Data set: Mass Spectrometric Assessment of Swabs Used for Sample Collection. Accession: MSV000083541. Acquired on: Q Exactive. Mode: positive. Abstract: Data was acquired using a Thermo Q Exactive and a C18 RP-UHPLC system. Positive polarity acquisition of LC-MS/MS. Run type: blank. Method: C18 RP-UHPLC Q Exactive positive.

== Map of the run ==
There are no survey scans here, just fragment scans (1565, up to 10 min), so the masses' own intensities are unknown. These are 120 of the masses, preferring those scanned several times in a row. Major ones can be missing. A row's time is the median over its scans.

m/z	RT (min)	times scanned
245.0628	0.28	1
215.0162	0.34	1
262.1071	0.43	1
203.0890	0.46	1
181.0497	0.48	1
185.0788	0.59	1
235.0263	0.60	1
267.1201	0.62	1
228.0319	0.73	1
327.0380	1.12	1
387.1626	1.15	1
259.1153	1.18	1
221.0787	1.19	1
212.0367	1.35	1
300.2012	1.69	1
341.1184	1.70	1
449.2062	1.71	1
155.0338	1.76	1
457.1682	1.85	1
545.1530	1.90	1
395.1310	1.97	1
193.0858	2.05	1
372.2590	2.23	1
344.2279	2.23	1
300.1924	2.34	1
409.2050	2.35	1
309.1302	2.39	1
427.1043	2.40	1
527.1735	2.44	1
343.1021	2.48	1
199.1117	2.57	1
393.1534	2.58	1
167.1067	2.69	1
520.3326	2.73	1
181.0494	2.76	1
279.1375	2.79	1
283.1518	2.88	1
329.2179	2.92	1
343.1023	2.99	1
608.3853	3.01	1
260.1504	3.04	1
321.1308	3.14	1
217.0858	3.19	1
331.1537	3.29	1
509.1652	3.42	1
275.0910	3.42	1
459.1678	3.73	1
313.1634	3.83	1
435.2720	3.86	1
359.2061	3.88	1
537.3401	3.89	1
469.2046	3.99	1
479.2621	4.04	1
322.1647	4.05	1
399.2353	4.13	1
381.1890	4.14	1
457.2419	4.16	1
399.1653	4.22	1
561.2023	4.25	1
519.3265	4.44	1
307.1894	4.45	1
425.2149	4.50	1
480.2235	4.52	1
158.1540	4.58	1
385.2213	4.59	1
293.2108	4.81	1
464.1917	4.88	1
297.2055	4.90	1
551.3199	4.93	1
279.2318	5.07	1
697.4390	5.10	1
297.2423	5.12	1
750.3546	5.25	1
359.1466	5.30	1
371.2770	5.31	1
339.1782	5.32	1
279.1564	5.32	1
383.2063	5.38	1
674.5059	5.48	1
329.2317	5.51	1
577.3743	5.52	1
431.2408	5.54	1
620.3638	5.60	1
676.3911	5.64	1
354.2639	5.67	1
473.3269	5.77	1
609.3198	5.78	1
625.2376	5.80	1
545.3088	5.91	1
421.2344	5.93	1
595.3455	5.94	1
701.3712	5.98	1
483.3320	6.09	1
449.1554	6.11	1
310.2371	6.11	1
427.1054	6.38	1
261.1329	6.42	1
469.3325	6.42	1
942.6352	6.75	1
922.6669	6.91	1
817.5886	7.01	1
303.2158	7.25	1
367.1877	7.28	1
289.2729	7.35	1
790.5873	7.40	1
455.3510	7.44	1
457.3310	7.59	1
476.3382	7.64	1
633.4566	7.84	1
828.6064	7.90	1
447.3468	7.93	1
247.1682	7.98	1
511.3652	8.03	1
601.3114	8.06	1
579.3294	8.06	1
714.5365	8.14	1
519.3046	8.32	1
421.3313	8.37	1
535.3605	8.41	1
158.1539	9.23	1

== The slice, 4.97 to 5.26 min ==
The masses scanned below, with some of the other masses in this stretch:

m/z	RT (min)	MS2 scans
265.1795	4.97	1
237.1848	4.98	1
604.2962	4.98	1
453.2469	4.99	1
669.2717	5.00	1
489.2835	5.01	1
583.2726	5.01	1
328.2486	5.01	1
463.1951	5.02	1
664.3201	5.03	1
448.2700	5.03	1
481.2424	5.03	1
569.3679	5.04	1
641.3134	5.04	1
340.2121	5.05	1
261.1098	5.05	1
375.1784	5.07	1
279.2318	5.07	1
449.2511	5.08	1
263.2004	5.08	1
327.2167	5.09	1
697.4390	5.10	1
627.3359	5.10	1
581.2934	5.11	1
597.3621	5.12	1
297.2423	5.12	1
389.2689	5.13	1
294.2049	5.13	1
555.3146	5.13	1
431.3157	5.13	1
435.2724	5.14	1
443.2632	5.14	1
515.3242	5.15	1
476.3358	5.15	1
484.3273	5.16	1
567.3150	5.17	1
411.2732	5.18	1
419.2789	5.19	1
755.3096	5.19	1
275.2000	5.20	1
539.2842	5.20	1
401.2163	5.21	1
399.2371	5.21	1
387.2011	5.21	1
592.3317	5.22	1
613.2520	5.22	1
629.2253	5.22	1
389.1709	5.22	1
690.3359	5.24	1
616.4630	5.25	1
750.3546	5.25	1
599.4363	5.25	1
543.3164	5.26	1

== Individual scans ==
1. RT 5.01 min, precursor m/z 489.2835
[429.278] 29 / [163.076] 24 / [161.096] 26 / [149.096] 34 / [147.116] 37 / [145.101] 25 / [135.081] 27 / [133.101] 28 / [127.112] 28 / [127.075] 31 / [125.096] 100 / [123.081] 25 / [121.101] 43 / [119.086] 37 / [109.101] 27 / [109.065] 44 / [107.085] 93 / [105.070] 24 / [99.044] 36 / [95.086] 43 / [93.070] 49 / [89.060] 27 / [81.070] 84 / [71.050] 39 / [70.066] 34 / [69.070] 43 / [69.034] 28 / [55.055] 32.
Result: Fragments with one fitting formula: 149.096 C10H13O+, 147.116 C11H15+, 145.101 C11H13+, 135.081 C9H11O+, 133.101 C10H13+, 127.112 C8H15O+, 125.096 C8H13O+, 123.081 C8H11O+, 121.101 C9H13+, 119.086 C9H11+, 109.101 C8H13+, 109.065 C7H9O+, 107.085 C8H11+, 105.070 C8H9+, 99.044 C5H7O2+, 95.086 C7H11+, 93.070 C7H9+, 89.060 C4H9O2+, 81.070 C6H9+, 71.050 C4H7O+, 70.066 C4H8N+, 69.070 C5H9+, 69.034 C4H5O+, 55.055 C4H7+. Commonly read as 89.060 (polyethylene glycol unit), 70.066 (proline immonium), though other structures fit.

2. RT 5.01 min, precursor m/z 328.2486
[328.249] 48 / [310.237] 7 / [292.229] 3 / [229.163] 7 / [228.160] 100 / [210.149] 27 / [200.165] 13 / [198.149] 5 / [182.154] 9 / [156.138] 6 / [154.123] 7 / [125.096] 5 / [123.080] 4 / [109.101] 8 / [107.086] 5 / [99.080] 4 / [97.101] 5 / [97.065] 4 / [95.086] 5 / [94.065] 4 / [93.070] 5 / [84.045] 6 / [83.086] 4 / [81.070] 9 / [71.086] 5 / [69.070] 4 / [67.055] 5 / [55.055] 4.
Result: Composition C18H34NO4+; not identified further. Estimated probability 0.99.
Annotated peaks: 55.055 C4H7+ | 67.055 C5H7+ | 69.070 C5H9+ | 71.086 C5H11+ | 81.070 C6H9+ | 84.045 C4H6NO+ | 93.070 C7H9+ | 94.065 C6H8N+ | 95.086 C7H11+ | 97.101 C7H13+ | 99.080 C6H11O+ | 107.086 C8H11+ | 109.101 C8H13+ | 125.096 C8H13O+ | 154.123 C9H16NO+ | 156.138 C9H18NO+ | 182.154 C11H20NO+ | 198.149 C11H20NO2+ | 200.165 C11H22NO2+ | 210.149 C12H20NO2+ | 228.160 C12H22NO3+ | 310.237 C18H32NO3+ (H2O lost) | 328.249 C18H34NO4+ (precursor)

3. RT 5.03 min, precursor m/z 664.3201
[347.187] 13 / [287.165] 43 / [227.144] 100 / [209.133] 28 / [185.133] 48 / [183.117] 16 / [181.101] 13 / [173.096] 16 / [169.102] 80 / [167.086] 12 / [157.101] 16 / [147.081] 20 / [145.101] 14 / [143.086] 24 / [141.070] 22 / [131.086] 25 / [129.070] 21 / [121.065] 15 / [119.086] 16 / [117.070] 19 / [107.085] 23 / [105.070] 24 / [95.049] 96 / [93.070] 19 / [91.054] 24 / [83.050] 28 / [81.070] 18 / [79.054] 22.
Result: C30H50NO15+; most likely C30H46O15 as [M+NH4]+. No structure assigned. Estimated probability 0.92.
Annotated peaks: 79.054 C6H7+ | 81.070 C6H9+ | 83.050 C5H7O+ | 91.054 C7H7+ | 93.070 C7H9+ | 95.049 C6H7O+ | 105.070 C8H9+ | 107.085 C8H11+ | 117.070 C9H9+ | 119.086 C9H11+ | 121.065 C8H9O+ | 129.070 C10H9+ | 131.086 C10H11+ | 141.070 C11H9+ | 143.086 C11H11+ | 145.101 C11H13+ | 147.081 C10H11O+ | 157.101 C12H13+ | 167.086 C13H11+ | 169.102 C13H13+ | 173.096 C12H13O+ | 181.101 C14H13+ | 183.117 C14H15+ | 185.133 C14H17+ | 209.133 C16H17+ | 227.144 C16H19O+ | 287.165 C18H23O3+ | 347.187 C20H27O5+

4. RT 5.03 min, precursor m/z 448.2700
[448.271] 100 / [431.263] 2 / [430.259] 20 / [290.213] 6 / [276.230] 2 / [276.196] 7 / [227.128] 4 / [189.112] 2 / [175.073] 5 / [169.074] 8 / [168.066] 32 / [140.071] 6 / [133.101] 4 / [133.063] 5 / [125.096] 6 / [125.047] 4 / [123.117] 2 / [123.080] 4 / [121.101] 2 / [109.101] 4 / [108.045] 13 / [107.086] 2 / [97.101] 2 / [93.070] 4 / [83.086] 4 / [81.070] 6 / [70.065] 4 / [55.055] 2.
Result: Level 4: C25H37NO6 | [M+H]+.
Annotated peaks: 55.055 C4H7+ | 70.065 C4H8N+ | 81.070 C6H9+ | 83.086 C6H11+ | 93.070 C7H9+ | 97.101 C7H13+ | 107.086 C8H11+ | 108.045 C6H6NO+ | 109.101 C8H13+ | 121.101 C9H13+ | 123.080 C8H11O+ | 123.117 C9H15+ | 125.047 C6H7NO2+• | 125.096 C8H13O+ | 133.101 C10H13+ | 140.071 C7H10NO2+ | 168.066 C8H10NO3+ | 169.074 C8H11NO3+• | 189.112 C9H17O4+ | 227.128 C12H19O4+ | 276.196 C17H26NO2+ | 290.213 C18H28NO2+ | 430.259 C25H36NO5+ (H2O lost) | 448.271 C25H38NO6+ (precursor)

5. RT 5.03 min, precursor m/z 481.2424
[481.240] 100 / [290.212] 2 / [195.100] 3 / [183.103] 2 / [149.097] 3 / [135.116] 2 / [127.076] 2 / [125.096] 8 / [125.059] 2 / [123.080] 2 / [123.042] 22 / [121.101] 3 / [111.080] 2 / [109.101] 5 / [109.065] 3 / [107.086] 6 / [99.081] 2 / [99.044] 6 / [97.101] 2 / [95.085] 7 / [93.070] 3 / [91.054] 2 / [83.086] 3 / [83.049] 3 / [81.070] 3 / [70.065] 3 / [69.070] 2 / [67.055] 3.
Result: Fragments with one fitting formula: 149.097 C10H13O+, 135.116 C10H15+, 127.076 C7H11O2+, 125.096 C8H13O+, 123.080 C8H11O+, 121.101 C9H13+, 109.101 C8H13+, 109.065 C7H9O+, 107.086 C8H11+, 99.081 C6H11O+, 99.044 C5H7O2+, 97.101 C7H13+, 95.085 C7H11+, 93.070 C7H9+, 91.054 C7H7+, 83.086 C6H11+, 83.049 C5H7O+, 81.070 C6H9+, 70.065 C4H8N+, 69.070 C5H9+, 67.055 C5H7+.

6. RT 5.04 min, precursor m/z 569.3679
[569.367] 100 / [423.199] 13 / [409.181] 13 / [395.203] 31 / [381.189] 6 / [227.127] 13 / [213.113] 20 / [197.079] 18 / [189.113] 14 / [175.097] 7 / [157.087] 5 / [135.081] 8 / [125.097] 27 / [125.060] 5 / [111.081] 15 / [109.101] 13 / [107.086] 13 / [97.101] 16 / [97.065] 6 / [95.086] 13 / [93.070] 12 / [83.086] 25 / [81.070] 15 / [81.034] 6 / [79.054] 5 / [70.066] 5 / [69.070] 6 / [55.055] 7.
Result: Fragments with one fitting formula: 157.087 C8H13O3+, 135.081 C9H11O+, 125.097 C8H13O+, 125.060 C7H9O2+, 111.081 C7H11O+, 109.101 C8H13+, 107.086 C8H11+, 97.101 C7H13+, 97.065 C6H9O+, 95.086 C7H11+, 93.070 C7H9+, 83.086 C6H11+, 81.070 C6H9+, 81.034 C5H5O+, 79.054 C6H7+, 70.066 C4H8N+, 69.070 C5H9+, 55.055 C4H7+. Commonly read as 70.066 (proline immonium), though other structures fit.

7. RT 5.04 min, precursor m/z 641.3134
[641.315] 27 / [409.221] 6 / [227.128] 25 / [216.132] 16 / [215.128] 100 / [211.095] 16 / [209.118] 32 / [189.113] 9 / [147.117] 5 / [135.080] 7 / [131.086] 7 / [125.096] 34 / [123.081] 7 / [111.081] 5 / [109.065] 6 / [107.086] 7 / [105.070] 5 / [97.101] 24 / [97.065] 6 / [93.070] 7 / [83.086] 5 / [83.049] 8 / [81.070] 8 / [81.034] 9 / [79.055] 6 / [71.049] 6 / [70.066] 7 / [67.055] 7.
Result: Best ion formula, uncertain: C30H50NaO13+. This ion alone may not settle the call. Estimated probability 0.60.
Annotated peaks: 67.055 C5H7+ | 71.049 C4H7O+ | 79.055 C6H7+ | 81.034 C5H5O+ | 81.070 C6H9+ | 83.049 C5H7O+ | 83.086 C6H11+ | 93.070 C7H9+ | 97.065 C6H9O+ | 97.101 C7H13+ | 105.070 C8H9+ | 107.086 C8H11+ | 109.065 C7H9O+ | 111.081 C7H11O+ | 123.081 C8H11O+ | 125.096 C8H13O+ | 131.086 C10H11+ | 135.080 C9H11O+ | 147.117 C11H15+ | 189.113 C9H17O4+ | 209.118 C12H17O3+ | 211.095 C9H16NaO4+ | 215.128 C11H19O4+ | 227.128 C12H19O4+ | 641.315 C30H50NaO13+ (precursor)

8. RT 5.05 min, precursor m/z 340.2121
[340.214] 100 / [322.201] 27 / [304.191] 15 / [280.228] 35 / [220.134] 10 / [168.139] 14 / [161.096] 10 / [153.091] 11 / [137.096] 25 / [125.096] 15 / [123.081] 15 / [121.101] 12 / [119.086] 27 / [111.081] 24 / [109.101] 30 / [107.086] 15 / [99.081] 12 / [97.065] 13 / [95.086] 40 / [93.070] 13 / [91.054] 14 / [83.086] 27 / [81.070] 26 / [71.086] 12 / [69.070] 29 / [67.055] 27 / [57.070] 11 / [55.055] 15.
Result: Composition C18H30NO5+; not identified further. Estimated probability 0.91.
Annotated peaks: 55.055 C4H7+ | 57.070 C4H9+ | 67.055 C5H7+ | 69.070 C5H9+ | 71.086 C5H11+ | 81.070 C6H9+ | 83.086 C6H11+ | 91.054 C7H7+ | 93.070 C7H9+ | 95.086 C7H11+ | 97.065 C6H9O+ | 99.081 C6H11O+ | 107.086 C8H11+ | 109.101 C8H13+ | 111.081 C7H11O+ | 119.086 C9H11+ | 121.101 C9H13+ | 123.081 C8H11O+ | 125.096 C8H13O+ | 137.096 C9H13O+ | 153.091 C9H13O2+ | 161.096 C11H13O+ | 168.139 C10H18NO+ | 220.134 C13H18NO2+ | 304.191 C18H26NO3+ (2 H2O lost) | 322.201 C18H28NO4+ (H2O lost) | 340.214 C18H30NO5+ (precursor)

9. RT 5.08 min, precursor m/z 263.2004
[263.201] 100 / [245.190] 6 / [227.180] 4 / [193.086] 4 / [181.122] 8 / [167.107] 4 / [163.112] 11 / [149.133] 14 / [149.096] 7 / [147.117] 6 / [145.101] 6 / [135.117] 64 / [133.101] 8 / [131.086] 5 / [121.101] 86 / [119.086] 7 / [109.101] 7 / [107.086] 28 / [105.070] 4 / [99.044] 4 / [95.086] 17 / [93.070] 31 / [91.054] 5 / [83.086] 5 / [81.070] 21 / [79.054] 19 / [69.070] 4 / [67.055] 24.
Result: Composition C17H27O2+; not identified further. Estimated probability 1.00. Likely class: Fatty Acyls.
Annotated peaks: 67.055 C5H7+ | 69.070 C5H9+ | 79.054 C6H7+ | 81.070 C6H9+ | 83.086 C6H11+ | 91.054 C7H7+ | 93.070 C7H9+ | 95.086 C7H11+ | 99.044 C5H7O2+ | 105.070 C8H9+ | 107.086 C8H11+ | 109.101 C8H13+ | 119.086 C9H11+ | 121.101 C9H13+ | 131.086 C10H11+ | 133.101 C10H13+ | 135.117 C10H15+ | 145.101 C11H13+ | 147.117 C11H15+ | 149.096 C10H13O+ | 149.133 C11H17+ | 163.112 C11H15O+ | 167.107 C10H15O2+ (C7H12 lost) | 181.122 C11H17O2+ (C6H10 lost) | 227.180 C17H23+ (2 H2O lost) | 245.190 C17H25O+ (H2O lost) | 263.201 C17H27O2+ (precursor)

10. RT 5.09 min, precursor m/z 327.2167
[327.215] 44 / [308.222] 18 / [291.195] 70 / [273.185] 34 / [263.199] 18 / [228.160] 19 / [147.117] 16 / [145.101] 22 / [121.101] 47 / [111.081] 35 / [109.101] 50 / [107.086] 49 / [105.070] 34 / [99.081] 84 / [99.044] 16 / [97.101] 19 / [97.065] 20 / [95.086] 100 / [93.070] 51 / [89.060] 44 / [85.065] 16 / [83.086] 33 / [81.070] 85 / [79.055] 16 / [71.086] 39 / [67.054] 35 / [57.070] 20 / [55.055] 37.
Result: C18H31O5+; most likely C18H30O5 as [M+H]+. No structure assigned. Estimated probability 0.76.
Annotated peaks: 55.055 C4H7+ | 57.070 C4H9+ | 67.054 C5H7+ | 71.086 C5H11+ | 79.055 C6H7+ | 81.070 C6H9+ | 83.086 C6H11+ | 85.065 C5H9O+ | 93.070 C7H9+ | 95.086 C7H11+ | 97.065 C6H9O+ | 97.101 C7H13+ | 99.044 C5H7O2+ | 99.081 C6H11O+ | 105.070 C8H9+ | 107.086 C8H11+ | 109.101 C8H13+ | 111.081 C7H11O+ | 121.101 C9H13+ | 145.101 C11H13+ | 147.117 C11H15+ | 273.185 C18H25O2+ (3 H2O lost) | 291.195 C18H27O3+ (2 H2O lost) | 327.215 C18H31O5+ (precursor)

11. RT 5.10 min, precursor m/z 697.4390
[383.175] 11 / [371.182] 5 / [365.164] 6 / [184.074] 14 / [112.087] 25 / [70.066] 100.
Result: Fragments with one fitting formula: 112.087 C5H10N3+, 70.066 C4H8N+. Commonly read as 70.066 (proline immonium), though other structures fit.

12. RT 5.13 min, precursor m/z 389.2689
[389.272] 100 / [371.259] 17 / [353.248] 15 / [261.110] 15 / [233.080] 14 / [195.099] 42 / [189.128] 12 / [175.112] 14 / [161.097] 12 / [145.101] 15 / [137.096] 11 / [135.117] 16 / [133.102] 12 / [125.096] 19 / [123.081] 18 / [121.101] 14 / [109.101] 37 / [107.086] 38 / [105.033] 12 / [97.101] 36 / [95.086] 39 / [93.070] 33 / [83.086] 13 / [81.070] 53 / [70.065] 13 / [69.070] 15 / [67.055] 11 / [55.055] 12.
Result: Neutral losses: H2O to 371.259, 2 H2O to 353.248. Fragments with one fitting formula: 145.101 C11H13+, 137.096 C9H13O+, 135.117 C10H15+, 133.102 C10H13+, 125.096 C8H13O+, 123.081 C8H11O+, 121.101 C9H13+, 109.101 C8H13+, 107.086 C8H11+, 97.101 C7H13+, 95.086 C7H11+, 93.070 C7H9+, 83.086 C6H11+, 81.070 C6H9+, 70.065 C4H8N+, 69.070 C5H9+, 67.055 C5H7+, 55.055 C4H7+. Commonly read as 70.065 (proline immonium), though other structures fit.

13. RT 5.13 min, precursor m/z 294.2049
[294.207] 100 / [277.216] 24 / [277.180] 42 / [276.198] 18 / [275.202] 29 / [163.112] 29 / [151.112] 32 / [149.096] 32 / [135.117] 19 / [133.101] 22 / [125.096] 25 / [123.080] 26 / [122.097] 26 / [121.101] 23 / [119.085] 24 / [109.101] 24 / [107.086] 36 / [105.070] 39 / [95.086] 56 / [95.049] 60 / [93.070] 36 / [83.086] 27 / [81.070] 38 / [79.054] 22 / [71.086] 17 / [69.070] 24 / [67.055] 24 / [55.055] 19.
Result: Best ion formula, uncertain: C17H28NO3+. Estimated probability 0.80.
Annotated peaks: 55.055 C4H7+ | 67.055 C5H7+ | 69.070 C5H9+ | 71.086 C5H11+ | 79.054 C6H7+ | 81.070 C6H9+ | 83.086 C6H11+ | 93.070 C7H9+ | 95.049 C6H7O+ | 95.086 C7H11+ | 105.070 C8H9+ | 107.086 C8H11+ | 109.101 C8H13+ | 119.085 C9H11+ | 121.101 C9H13+ | 122.097 C8H12N+ | 123.080 C8H11O+ | 125.096 C8H13O+ | 133.101 C10H13+ | 135.117 C10H15+ | 149.096 C10H13O+ | 151.112 C10H15O+ | 163.112 C11H15O+ | 277.180 C17H25O3+ (NH3 lost) | 294.207 C17H28NO3+ (precursor)

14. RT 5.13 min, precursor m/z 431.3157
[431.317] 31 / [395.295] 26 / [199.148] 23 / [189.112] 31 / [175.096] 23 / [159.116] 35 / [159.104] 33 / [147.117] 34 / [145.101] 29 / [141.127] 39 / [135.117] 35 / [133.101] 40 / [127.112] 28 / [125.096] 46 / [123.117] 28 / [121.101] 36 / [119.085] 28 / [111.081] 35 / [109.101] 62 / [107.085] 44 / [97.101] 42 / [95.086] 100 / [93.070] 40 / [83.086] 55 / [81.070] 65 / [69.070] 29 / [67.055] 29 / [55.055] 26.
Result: C27H43O4+; most likely C27H42O4 as [M+H]+. No structure assigned. Estimated probability 0.80.
Annotated peaks: 55.055 C4H7+ | 67.055 C5H7+ | 69.070 C5H9+ | 81.070 C6H9+ | 83.086 C6H11+ | 93.070 C7H9+ | 95.086 C7H11+ | 97.101 C7H13+ | 107.085 C8H11+ | 109.101 C8H13+ | 111.081 C7H11O+ | 119.085 C9H11+ | 121.101 C9H13+ | 123.117 C9H15+ | 125.096 C8H13O+ | 127.112 C8H15O+ | 133.101 C10H13+ | 135.117 C10H15+ | 141.127 C9H17O+ | 145.101 C11H13+ | 147.117 C11H15+ | 175.096 C8H15O4+ | 189.112 C9H17O4+ | 199.148 C15H19+ | 395.295 C27H39O2+ (2 H2O lost) | 431.317 C27H43O4+ (precursor)

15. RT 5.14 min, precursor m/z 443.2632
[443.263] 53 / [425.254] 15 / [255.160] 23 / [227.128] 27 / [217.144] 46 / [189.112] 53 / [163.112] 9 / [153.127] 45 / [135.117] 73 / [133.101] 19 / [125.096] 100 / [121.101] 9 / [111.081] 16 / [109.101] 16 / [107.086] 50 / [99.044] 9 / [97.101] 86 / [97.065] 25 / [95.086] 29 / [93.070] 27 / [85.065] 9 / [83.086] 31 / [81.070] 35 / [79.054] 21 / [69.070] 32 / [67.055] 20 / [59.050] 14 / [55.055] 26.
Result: Composition C23H39O8+; not identified further. Estimated probability 0.93.
Annotated peaks: 55.055 C4H7+ | 59.050 C3H7O+ | 67.055 C5H7+ | 69.070 C5H9+ | 79.054 C6H7+ | 81.070 C6H9+ | 83.086 C6H11+ | 85.065 C5H9O+ | 93.070 C7H9+ | 95.086 C7H11+ | 97.065 C6H9O+ | 97.101 C7H13+ | 99.044 C5H7O2+ | 107.086 C8H11+ | 109.101 C8H13+ | 111.081 C7H11O+ | 121.101 C9H13+ | 125.096 C8H13O+ | 133.101 C10H13+ | 135.117 C10H15+ | 153.127 C10H17O+ | 163.112 C11H15O+ | 189.112 C9H17O4+ | 217.144 C11H21O4+ | 227.128 C12H19O4+ | 255.160 C14H23O4+ | 425.254 C23H37O7+ (H2O lost) | 443.263 C23H39O8+ (precursor)

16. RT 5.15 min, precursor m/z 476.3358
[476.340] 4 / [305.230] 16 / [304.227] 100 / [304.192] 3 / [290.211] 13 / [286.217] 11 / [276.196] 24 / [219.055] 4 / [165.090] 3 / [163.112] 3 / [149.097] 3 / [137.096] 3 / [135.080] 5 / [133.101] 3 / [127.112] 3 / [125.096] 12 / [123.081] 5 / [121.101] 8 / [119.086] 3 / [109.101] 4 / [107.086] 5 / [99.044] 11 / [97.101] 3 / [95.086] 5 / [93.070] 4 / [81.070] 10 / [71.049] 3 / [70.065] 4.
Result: Candidate ion formulas, none certain: C28H46NO5+ 0.73. If C28H46NO5+: assigned ions: 304.227 C19H30NO2+, 290.211 C18H28NO2+, 286.217 C19H28NO+, 276.196 C17H26NO2+, 135.080 C9H11O+, 125.096 C8H13O+, 123.081 C8H11O+, 121.101 C9H13+, 109.101 C8H13+, 107.086 C8H11+, 99.044 C5H7O2+, 95.086 C7H11+, 81.070 C6H9+, 70.065 C4H8N+.

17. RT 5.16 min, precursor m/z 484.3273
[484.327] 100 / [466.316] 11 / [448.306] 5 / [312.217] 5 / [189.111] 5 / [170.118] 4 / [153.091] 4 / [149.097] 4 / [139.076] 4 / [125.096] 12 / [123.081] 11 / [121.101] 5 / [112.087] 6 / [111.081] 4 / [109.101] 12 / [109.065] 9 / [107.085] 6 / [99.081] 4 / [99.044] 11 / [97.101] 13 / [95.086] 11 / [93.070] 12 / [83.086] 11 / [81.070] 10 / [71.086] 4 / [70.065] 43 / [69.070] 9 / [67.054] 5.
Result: Best ion formula, uncertain: C26H46NO7+. Estimated probability 0.71.
Annotated peaks: 67.054 C5H7+ | 69.070 C5H9+ | 70.065 C4H8N+ | 71.086 C5H11+ | 81.070 C6H9+ | 83.086 C6H11+ | 93.070 C7H9+ | 95.086 C7H11+ | 97.101 C7H13+ | 99.044 C5H7O2+ | 99.081 C6H11O+ | 107.085 C8H11+ | 109.065 C7H9O+ | 109.101 C8H13+ | 111.081 C7H11O+ | 121.101 C9H13+ | 123.081 C8H11O+ | 125.096 C8H13O+ | 139.076 C8H11O2+ | 149.097 C10H13O+ | 153.091 C9H13O2+ | 170.118 C9H16NO2+ | 312.217 C17H30NO4+ | 448.306 C26H42NO5+ (2 H2O lost) | 466.316 C26H44NO6+ (H2O lost) | 484.327 C26H46NO7+ (precursor)

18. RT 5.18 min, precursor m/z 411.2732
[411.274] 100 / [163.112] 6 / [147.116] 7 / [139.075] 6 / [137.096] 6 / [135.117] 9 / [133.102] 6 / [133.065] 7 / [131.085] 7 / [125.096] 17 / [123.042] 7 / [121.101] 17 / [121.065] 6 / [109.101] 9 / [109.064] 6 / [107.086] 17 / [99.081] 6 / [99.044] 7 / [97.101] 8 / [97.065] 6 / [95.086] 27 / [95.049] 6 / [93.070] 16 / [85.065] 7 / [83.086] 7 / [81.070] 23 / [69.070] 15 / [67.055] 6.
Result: C23H39O6+; most likely C23H38O6 as [M+H]+. No structure assigned. Estimated probability 0.76.
Annotated peaks: 67.055 C5H7+ | 69.070 C5H9+ | 81.070 C6H9+ | 83.086 C6H11+ | 85.065 C5H9O+ | 93.070 C7H9+ | 95.049 C6H7O+ | 95.086 C7H11+ | 97.065 C6H9O+ | 97.101 C7H13+ | 99.044 C5H7O2+ | 99.081 C6H11O+ | 107.086 C8H11+ | 109.064 C7H9O+ | 109.101 C8H13+ | 121.065 C8H9O+ | 121.101 C9H13+ | 125.096 C8H13O+ | 131.085 C10H11+ | 133.065 C9H9O+ | 133.102 C10H13+ | 135.117 C10H15+ | 137.096 C9H13O+ | 139.075 C8H11O2+ | 147.116 C11H15+ | 163.112 C11H15O+ | 411.274 C23H39O6+ (precursor)

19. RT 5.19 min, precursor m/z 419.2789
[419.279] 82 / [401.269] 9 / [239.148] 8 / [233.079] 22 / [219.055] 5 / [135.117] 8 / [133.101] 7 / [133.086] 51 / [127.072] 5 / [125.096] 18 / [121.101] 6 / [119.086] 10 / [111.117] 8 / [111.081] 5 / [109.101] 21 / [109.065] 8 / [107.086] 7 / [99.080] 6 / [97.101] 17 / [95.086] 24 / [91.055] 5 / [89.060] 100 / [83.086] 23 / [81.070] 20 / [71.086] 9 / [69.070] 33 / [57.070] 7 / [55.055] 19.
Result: Level 4: C25H39O5+.
Annotated peaks: 55.055 C4H7+ | 57.070 C4H9+ | 69.070 C5H9+ | 71.086 C5H11+ | 81.070 C6H9+ | 83.086 C6H11+ | 91.055 C7H7+ | 95.086 C7H11+ | 97.101 C7H13+ | 99.080 C6H11O+ | 107.086 C8H11+ | 109.065 C7H9O+ | 109.101 C8H13+ | 111.081 C7H11O+ | 111.117 C8H15+ | 119.086 C9H11+ | 121.101 C9H13+ | 125.096 C8H13O+ | 133.101 C10H13+ | 135.117 C10H15+ | 401.269 C25H37O4+ (H2O lost) | 419.279 C25H39O5+ (precursor)

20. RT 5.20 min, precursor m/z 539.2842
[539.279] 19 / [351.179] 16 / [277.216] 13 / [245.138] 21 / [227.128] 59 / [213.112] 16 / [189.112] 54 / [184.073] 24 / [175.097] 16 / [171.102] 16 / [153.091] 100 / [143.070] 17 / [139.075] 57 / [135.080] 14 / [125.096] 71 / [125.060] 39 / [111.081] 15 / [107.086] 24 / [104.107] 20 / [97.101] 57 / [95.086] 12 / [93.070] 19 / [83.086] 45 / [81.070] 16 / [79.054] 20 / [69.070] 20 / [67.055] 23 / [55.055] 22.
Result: Composition C28H43O10+; not identified further. Estimated probability 0.93.
Annotated peaks: 55.055 C4H7+ | 67.055 C5H7+ | 69.070 C5H9+ | 79.054 C6H7+ | 81.070 C6H9+ | 83.086 C6H11+ | 93.070 C7H9+ | 95.086 C7H11+ | 97.101 C7H13+ | 107.086 C8H11+ | 111.081 C7H11O+ | 125.060 C7H9O2+ | 125.096 C8H13O+ | 135.080 C9H11O+ | 139.075 C8H11O2+ | 143.070 C7H11O3+ | 153.091 C9H13O2+ | 171.102 C9H15O3+ | 175.097 C8H15O4+ | 189.112 C9H17O4+ | 213.112 C11H17O4+ | 227.128 C12H19O4+ | 245.138 C12H21O5+ | 277.216 C18H29O2+ | 351.179 C19H27O6+ | 539.279 C28H43O10+ (precursor)

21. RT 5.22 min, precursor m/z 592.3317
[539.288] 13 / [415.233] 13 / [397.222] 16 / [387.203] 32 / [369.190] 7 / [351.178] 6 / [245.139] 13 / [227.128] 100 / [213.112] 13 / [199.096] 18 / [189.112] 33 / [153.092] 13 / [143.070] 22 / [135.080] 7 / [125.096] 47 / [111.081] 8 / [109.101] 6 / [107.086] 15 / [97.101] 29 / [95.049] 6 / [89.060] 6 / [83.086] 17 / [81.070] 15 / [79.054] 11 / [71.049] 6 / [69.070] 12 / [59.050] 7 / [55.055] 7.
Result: Best ion formula, uncertain: C28H50NO12+.
Annotated peaks: 55.055 C4H7+ | 59.050 C3H7O+ | 69.070 C5H9+ | 71.049 C4H7O+ | 79.054 C6H7+ | 81.070 C6H9+ | 83.086 C6H11+ | 89.060 C4H9O2+ | 95.049 C6H7O+ | 97.101 C7H13+ | 107.086 C8H11+ | 109.101 C8H13+ | 111.081 C7H11O+ | 125.096 C8H13O+ | 135.080 C9H11O+ | 143.070 C7H11O3+ | 153.092 C9H13O2+ | 189.112 C9H17O4+ | 199.096 C10H15O4+ | 213.112 C11H17O4+ | 227.128 C12H19O4+ | 245.139 C12H21O5+ | 369.190 C19H29O7+ | 387.203 C19H31O8+ | 397.222 C21H33O7+ | 415.233 C21H35O8+ | 539.288 C28H43O10+ (2 H2O + NH3 lost)

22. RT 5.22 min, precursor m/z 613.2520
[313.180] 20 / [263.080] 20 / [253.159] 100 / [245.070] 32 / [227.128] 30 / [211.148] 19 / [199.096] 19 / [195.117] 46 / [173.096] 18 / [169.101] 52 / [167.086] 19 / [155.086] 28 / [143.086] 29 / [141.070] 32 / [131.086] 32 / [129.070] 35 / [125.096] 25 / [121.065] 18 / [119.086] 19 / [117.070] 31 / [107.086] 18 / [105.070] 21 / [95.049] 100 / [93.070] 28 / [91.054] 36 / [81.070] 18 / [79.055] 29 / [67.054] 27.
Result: Fragments with one fitting formula: 169.101 C13H13+, 155.086 C12H11+, 143.086 C11H11+, 141.070 C11H9+, 131.086 C10H11+, 129.070 C10H9+, 125.096 C8H13O+, 121.065 C8H9O+, 119.086 C9H11+, 117.070 C9H9+, 107.086 C8H11+, 105.070 C8H9+, 95.049 C6H7O+, 93.070 C7H9+, 91.054 C7H7+, 81.070 C6H9+, 79.055 C6H7+, 67.054 C5H7+. Commonly read as 91.054 (benzyl or tropylium), though other structures fit.

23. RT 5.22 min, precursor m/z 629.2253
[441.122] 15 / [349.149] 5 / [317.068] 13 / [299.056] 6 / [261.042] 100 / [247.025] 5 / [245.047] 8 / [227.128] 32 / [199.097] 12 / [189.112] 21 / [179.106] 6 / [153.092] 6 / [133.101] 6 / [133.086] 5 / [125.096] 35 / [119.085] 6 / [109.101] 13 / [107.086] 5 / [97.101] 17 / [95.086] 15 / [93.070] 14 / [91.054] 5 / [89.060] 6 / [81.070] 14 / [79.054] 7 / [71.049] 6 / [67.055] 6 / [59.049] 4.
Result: Candidate ion formulas, none certain: C29H41O13S+ 0.73. If right, neutral C29H40O13S, [M+H]+. If C29H41O13S+: assigned ions: 441.122 C20H25O9S+, 349.149 C15H25O9+, 317.068 C13H17O7S+, 299.056 C16H11O6+, 261.042 C10H13O6S+, 247.025 C12H7O6+, 245.047 C10H13O5S+, 227.128 C12H19O4+, 199.097 C10H15O4+, 189.112 C9H17O4+, 179.106 C11H15O2+, 153.092 C9H13O2+, 133.101 C10H13+, 133.086 C6H13O3+, 125.096 C8H13O+, 119.085 C9H11+, 109.101 C8H13+, 107.086 C8H11+, 97.101 C7H13+, 95.086 C7H11+, 93.070 C7H9+, 91.054 C7H7+, 89.060 C4H9O2+, 81.070 C6H9+, 79.054 C6H7+, 71.049 C4H7O+, 67.055 C5H7+, 59.049 C3H7O+.

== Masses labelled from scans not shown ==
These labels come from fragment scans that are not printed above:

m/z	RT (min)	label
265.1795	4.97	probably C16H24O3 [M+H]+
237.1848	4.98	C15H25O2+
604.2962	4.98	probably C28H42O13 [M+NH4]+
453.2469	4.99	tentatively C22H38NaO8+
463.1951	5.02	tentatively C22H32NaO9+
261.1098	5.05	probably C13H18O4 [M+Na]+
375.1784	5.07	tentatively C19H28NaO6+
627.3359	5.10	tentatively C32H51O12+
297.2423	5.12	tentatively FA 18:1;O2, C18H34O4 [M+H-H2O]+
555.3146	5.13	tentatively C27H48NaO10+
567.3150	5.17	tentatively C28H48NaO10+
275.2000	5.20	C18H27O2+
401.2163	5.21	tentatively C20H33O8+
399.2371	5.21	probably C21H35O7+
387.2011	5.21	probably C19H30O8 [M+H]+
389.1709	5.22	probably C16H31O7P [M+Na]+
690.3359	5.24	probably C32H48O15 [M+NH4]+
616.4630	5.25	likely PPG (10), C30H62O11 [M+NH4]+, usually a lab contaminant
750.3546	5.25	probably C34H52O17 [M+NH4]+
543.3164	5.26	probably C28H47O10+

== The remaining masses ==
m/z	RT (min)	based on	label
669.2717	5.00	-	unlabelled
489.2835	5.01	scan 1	unlabelled
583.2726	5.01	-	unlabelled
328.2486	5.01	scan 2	C18H34NO4+
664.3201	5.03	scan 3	probably C30H46O15 [M+NH4]+
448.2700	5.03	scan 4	probably C25H37NO6 [M+H]+
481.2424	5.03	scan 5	unlabelled
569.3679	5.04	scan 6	unlabelled
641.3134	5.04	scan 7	tentatively C30H50NaO13+
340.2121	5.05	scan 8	C18H30NO5+
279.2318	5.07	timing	probably [M+H-2H2O]+ of the molecule that gives 297.2423 (tentatively FA 18:1;O2)
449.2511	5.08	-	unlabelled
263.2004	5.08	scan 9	C17H27O2+
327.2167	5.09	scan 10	probably C18H30O5 [M+H]+
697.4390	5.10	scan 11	unlabelled
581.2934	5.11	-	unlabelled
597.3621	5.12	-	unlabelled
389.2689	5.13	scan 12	unlabelled
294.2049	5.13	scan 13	tentatively C17H28NO3+
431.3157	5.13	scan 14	probably C27H42O4 [M+H]+
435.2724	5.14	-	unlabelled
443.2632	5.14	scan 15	C23H39O8+
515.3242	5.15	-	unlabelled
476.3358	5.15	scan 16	unlabelled
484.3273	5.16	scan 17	tentatively C26H46NO7+
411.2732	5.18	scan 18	probably C23H38O6 [M+H]+
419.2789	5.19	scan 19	C25H39O5+
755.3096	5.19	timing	probably [M+Na]+ of the molecule that gives 750.3546 (C34H52O17)
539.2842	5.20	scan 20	C28H43O10+
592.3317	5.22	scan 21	tentatively C28H50NO12+
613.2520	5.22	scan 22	unlabelled
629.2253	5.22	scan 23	unlabelled
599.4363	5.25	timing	probably [M+H]+ of the molecule that gives 616.4630 (likely PPG (10)), usually a lab contaminant

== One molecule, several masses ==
- At 5.12 min, 2 masses probably come from one molecule, tentatively FA 18:1;O2 (C18H34O4): 297.2423 [M+H-H2O]+ and 279.2318 [M+H-2H2O]+.
- At 5.25 min, 2 masses probably come from one molecule, likely PPG (10) (C30H62O11), usually a lab contaminant: 616.4630 [M+NH4]+ and 599.4363 [M+H]+.
- At 5.25 min, 2 masses probably come from one molecule, C34H52O17: 750.3546 [M+NH4]+ and 755.3096 [M+Na]+.